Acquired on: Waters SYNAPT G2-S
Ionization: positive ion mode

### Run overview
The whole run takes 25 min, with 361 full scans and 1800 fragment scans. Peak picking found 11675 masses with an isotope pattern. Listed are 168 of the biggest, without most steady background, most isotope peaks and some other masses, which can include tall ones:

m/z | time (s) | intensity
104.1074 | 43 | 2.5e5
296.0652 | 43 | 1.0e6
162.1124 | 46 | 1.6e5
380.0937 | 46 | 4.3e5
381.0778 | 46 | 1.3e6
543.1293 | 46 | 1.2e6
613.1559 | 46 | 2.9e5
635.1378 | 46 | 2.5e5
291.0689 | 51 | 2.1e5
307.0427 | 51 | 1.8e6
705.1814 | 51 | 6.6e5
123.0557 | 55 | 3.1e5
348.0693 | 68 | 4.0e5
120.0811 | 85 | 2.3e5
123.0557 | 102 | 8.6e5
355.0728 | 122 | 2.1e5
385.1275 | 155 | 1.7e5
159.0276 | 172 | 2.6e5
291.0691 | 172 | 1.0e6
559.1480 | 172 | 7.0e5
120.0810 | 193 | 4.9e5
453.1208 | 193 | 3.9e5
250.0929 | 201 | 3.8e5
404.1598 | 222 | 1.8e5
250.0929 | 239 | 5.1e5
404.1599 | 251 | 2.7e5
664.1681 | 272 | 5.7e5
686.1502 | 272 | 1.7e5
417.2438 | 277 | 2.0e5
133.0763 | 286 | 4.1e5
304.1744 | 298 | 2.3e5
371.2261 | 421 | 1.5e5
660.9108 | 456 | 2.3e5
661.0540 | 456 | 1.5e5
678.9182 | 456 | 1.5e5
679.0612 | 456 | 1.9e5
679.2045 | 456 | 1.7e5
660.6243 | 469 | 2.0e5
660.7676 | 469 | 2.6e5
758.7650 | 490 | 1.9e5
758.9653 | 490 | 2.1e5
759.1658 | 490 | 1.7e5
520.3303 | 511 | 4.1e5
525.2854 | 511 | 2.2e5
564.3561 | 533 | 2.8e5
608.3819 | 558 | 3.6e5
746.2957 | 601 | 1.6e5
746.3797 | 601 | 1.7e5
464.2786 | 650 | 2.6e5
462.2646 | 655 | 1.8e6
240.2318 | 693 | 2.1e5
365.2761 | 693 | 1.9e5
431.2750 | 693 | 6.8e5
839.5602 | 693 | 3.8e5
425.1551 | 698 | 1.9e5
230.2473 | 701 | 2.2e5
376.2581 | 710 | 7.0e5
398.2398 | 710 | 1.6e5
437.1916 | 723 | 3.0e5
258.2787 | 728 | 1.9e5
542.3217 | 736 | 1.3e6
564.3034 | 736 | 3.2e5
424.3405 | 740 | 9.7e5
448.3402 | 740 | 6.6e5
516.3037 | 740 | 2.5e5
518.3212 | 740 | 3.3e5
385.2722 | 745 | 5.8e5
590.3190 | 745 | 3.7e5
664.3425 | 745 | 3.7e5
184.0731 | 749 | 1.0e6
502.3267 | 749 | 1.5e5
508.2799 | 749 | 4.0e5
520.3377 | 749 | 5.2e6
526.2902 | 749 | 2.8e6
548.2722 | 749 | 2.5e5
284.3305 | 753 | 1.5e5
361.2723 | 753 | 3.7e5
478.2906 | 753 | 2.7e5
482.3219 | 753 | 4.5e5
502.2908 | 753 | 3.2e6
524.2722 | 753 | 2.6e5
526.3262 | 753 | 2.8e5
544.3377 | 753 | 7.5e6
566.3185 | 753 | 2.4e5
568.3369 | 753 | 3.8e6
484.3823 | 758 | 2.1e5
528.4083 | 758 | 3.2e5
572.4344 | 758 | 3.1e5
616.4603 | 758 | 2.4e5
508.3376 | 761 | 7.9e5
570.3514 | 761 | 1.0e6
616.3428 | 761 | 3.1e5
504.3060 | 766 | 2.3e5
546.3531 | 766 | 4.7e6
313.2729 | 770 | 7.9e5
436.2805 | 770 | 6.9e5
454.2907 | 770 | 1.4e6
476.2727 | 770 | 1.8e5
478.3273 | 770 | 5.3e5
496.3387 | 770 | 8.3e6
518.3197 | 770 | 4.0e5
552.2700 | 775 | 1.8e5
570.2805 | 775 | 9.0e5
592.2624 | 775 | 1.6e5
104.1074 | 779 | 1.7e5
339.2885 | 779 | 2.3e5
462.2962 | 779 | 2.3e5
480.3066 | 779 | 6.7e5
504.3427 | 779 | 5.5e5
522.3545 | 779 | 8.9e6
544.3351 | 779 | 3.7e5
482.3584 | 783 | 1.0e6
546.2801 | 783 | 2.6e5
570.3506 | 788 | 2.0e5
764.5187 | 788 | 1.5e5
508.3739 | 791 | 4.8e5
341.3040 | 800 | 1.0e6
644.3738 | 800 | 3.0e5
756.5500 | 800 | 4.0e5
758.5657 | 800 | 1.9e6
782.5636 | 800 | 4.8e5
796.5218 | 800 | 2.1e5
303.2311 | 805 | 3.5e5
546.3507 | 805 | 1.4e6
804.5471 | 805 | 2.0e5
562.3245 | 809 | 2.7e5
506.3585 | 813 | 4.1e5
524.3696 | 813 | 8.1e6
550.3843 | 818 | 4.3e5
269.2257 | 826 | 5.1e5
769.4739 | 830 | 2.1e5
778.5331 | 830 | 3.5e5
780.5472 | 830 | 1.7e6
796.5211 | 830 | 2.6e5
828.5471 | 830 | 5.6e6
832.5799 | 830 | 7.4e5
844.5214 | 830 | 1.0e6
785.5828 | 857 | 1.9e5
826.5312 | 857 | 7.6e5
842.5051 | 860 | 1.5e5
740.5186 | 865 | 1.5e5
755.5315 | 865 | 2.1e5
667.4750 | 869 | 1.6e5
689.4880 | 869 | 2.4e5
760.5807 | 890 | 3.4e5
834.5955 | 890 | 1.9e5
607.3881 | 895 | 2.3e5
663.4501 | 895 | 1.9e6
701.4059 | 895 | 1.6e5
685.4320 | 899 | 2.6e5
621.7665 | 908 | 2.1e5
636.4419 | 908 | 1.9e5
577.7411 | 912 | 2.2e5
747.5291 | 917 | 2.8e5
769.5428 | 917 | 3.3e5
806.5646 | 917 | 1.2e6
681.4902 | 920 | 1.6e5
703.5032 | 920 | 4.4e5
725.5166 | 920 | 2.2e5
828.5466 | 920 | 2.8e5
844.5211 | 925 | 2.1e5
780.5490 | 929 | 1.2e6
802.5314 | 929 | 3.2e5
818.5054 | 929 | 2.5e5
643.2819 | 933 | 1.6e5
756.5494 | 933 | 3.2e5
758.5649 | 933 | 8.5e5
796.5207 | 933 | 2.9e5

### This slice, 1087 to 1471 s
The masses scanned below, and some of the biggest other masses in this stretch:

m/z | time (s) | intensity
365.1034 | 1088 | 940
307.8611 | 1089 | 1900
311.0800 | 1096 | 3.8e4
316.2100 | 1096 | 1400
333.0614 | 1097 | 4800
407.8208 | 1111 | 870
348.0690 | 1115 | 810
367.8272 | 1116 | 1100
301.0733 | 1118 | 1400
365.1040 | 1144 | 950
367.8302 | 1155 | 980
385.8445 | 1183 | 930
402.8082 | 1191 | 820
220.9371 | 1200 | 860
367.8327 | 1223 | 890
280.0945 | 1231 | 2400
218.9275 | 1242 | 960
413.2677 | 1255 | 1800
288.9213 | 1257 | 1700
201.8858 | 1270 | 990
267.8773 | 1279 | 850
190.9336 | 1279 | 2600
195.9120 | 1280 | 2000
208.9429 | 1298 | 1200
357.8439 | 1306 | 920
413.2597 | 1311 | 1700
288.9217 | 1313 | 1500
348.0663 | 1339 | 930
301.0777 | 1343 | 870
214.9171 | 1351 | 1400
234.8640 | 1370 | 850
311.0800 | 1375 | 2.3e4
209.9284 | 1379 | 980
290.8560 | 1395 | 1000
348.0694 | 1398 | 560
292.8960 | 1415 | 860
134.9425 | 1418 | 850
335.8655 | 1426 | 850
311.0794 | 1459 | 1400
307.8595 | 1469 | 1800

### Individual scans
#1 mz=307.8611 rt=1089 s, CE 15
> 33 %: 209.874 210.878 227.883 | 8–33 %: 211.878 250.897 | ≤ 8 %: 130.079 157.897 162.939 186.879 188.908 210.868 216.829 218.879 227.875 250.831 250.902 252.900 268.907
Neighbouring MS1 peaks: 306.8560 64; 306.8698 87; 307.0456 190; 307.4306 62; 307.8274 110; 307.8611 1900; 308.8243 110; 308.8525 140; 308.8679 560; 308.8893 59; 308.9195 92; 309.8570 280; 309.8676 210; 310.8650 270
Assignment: Likely inorganic or metal-containing ion. A better scan would help confirm this. (p = 0.78)

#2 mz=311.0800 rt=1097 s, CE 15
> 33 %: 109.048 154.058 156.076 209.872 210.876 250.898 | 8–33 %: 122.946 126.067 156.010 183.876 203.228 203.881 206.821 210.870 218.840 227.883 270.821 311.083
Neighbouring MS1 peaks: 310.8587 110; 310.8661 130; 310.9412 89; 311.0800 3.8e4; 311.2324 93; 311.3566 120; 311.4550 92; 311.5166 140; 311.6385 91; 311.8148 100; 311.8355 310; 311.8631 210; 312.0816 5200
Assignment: Best ion formula, uncertain: C12H15N4O4S+. Much of the strong signal is not assigned to this ion.

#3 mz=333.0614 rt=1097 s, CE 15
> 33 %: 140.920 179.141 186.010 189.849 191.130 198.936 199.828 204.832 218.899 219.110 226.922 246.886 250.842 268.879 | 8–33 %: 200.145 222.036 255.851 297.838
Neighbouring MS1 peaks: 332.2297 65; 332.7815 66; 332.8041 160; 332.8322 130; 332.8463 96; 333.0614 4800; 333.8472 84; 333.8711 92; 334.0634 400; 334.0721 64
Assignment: Best ion formula, uncertain: C12H14N4NaO4S+. Another ion of the same compound would help confirm this. Much of the strong signal is not assigned to this ion.

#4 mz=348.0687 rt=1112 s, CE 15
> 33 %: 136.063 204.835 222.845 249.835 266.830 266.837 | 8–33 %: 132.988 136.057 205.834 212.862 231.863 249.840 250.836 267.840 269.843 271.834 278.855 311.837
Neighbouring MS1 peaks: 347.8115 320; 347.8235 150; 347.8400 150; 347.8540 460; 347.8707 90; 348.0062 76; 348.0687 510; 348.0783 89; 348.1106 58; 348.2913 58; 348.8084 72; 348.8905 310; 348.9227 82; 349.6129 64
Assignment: Best ion formula, uncertain: C10H15N5O7P+. Much of the strong signal is not assigned to this ion. The spectrum may be mixed.

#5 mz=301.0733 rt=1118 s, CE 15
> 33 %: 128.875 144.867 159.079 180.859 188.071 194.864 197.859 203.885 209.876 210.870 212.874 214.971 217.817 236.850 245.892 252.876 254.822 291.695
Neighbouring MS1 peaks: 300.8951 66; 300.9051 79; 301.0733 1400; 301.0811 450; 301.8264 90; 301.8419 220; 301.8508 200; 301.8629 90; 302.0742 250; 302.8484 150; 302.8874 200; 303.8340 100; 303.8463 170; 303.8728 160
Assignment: The ion is C18H15NaOP+. Another ion of the same compound would help confirm this. Much of the strong signal is not assigned to this ion.

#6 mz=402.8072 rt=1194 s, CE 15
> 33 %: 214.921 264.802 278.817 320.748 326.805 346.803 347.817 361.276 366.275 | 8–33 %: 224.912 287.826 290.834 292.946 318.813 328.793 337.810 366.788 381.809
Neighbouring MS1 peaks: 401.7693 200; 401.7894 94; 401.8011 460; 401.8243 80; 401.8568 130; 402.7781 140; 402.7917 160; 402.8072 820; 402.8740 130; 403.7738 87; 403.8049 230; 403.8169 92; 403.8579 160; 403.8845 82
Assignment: Formula: undetermined. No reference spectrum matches. The spectrum may be mixed.

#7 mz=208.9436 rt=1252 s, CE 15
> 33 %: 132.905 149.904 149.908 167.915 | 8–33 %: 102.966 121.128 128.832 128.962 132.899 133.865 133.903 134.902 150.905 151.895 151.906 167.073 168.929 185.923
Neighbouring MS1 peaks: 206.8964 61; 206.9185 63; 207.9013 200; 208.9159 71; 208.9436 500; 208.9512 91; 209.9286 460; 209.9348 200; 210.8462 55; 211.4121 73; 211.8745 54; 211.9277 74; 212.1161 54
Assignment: Likely inorganic or metal-containing ion. A better scan would help confirm this. (p = 0.78) The spectrum may be mixed.

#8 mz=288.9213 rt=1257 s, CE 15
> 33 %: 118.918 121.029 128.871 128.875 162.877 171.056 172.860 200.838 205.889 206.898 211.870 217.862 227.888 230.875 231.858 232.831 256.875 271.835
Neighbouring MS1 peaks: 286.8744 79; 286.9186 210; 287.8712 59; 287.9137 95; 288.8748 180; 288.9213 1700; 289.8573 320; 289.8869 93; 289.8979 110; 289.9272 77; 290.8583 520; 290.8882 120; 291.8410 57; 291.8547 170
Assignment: Formula: undetermined. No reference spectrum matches.

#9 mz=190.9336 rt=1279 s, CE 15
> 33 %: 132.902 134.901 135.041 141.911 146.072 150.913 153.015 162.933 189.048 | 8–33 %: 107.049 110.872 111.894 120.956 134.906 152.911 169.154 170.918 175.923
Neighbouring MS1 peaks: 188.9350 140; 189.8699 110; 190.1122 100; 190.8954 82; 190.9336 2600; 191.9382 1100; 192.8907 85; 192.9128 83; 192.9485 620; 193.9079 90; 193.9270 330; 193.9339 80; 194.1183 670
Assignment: Likely inorganic or metal-containing ion. A better scan would help confirm this. (p = 0.78)

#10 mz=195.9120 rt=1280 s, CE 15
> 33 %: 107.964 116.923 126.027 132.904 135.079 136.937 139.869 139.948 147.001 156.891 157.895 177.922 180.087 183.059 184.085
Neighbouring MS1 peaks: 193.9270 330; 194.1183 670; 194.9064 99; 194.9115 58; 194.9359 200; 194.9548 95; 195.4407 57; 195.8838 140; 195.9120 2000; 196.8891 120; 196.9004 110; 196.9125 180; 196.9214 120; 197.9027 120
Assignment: Best ion formula, uncertain: C6HCl2KN+. A better scan would help confirm this. Much of the strong signal is not assigned to this ion.

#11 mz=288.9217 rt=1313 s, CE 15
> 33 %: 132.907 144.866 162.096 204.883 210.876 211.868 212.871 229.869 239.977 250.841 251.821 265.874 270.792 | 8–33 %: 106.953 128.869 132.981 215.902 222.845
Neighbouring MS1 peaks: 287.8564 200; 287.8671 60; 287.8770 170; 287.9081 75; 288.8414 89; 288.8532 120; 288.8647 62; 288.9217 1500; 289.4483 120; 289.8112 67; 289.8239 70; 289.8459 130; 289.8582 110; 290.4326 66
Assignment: Neutral losses: C6H6 to 210.876. Formula: undetermined. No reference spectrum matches.

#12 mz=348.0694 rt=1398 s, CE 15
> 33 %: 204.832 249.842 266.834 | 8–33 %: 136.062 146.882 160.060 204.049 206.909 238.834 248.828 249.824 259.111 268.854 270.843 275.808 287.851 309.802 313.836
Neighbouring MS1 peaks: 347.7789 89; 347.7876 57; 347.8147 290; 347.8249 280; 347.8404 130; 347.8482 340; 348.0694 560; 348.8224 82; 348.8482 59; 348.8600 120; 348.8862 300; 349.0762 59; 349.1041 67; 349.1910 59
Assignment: Best ion formula, uncertain: C10H15N5O7P+. This spectrum alone may not be enough to confirm it. Much of the strong signal is not assigned to this ion. The spectrum may be mixed.

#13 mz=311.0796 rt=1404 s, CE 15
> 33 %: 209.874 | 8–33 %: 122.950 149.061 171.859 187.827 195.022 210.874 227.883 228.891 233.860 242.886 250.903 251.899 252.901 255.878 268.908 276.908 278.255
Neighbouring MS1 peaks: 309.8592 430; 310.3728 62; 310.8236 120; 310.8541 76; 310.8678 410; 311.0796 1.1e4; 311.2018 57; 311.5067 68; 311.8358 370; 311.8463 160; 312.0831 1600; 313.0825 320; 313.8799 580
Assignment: Best ion formula, uncertain: C12H15N4O4S+. Much of the strong signal is not assigned to this ion.

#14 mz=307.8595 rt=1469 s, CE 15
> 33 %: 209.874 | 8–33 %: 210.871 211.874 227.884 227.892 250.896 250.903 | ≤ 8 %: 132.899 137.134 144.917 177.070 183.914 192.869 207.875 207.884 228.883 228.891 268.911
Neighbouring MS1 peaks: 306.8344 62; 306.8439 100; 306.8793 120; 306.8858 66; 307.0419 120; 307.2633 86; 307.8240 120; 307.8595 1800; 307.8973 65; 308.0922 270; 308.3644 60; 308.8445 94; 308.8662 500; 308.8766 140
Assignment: Likely inorganic or metal-containing ion. A better scan would help confirm this. (p = 0.78)

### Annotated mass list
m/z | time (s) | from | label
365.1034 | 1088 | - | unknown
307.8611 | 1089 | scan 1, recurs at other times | probably an inorganic or metal-containing ion (perhaps background, or a peak's tail)
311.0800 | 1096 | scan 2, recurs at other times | tentatively C12H15N4O4S+ (the spectrum may be mixed) (perhaps background, or a peak's tail)
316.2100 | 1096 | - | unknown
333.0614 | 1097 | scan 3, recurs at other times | tentatively C12H14N4NaO4S+ (the spectrum may be mixed) (perhaps background, or a peak's tail)
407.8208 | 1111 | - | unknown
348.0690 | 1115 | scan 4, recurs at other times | tentatively C10H15N5O7P+ (the spectrum may be mixed) (perhaps background, or a peak's tail)
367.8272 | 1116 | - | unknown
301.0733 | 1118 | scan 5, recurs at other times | probably C18H15NaOP+ (the spectrum may be mixed) (perhaps background, or a peak's tail)
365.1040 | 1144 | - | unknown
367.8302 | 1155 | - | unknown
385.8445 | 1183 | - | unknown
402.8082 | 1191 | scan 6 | unknown
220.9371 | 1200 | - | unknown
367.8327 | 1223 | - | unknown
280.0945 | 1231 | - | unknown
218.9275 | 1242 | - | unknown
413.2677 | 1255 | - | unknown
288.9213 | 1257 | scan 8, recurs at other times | unknown (perhaps background, or a peak's tail)
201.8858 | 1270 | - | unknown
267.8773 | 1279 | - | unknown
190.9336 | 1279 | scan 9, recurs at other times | probably an inorganic or metal-containing ion (perhaps background, or a peak's tail)
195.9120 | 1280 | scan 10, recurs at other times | tentatively C6HCl2KN+ (the spectrum may be mixed) (perhaps background, or a peak's tail)
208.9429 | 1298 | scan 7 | probably an inorganic or metal-containing ion
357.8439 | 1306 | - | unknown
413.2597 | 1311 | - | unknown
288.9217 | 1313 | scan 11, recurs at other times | unknown (perhaps background, or a peak's tail)
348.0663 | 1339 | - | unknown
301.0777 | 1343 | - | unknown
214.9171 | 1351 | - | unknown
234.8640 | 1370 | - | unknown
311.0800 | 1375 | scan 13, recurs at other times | tentatively C12H15N4O4S+ (the spectrum may be mixed) (perhaps background, or a peak's tail)
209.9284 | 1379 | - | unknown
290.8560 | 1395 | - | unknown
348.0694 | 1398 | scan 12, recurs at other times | tentatively C10H15N5O7P+ (the spectrum may be mixed) (perhaps background, or a peak's tail)
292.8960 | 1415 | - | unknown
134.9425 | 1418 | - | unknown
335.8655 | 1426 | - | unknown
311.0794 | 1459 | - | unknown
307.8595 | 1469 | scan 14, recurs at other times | probably an inorganic or metal-containing ion (perhaps background, or a peak's tail)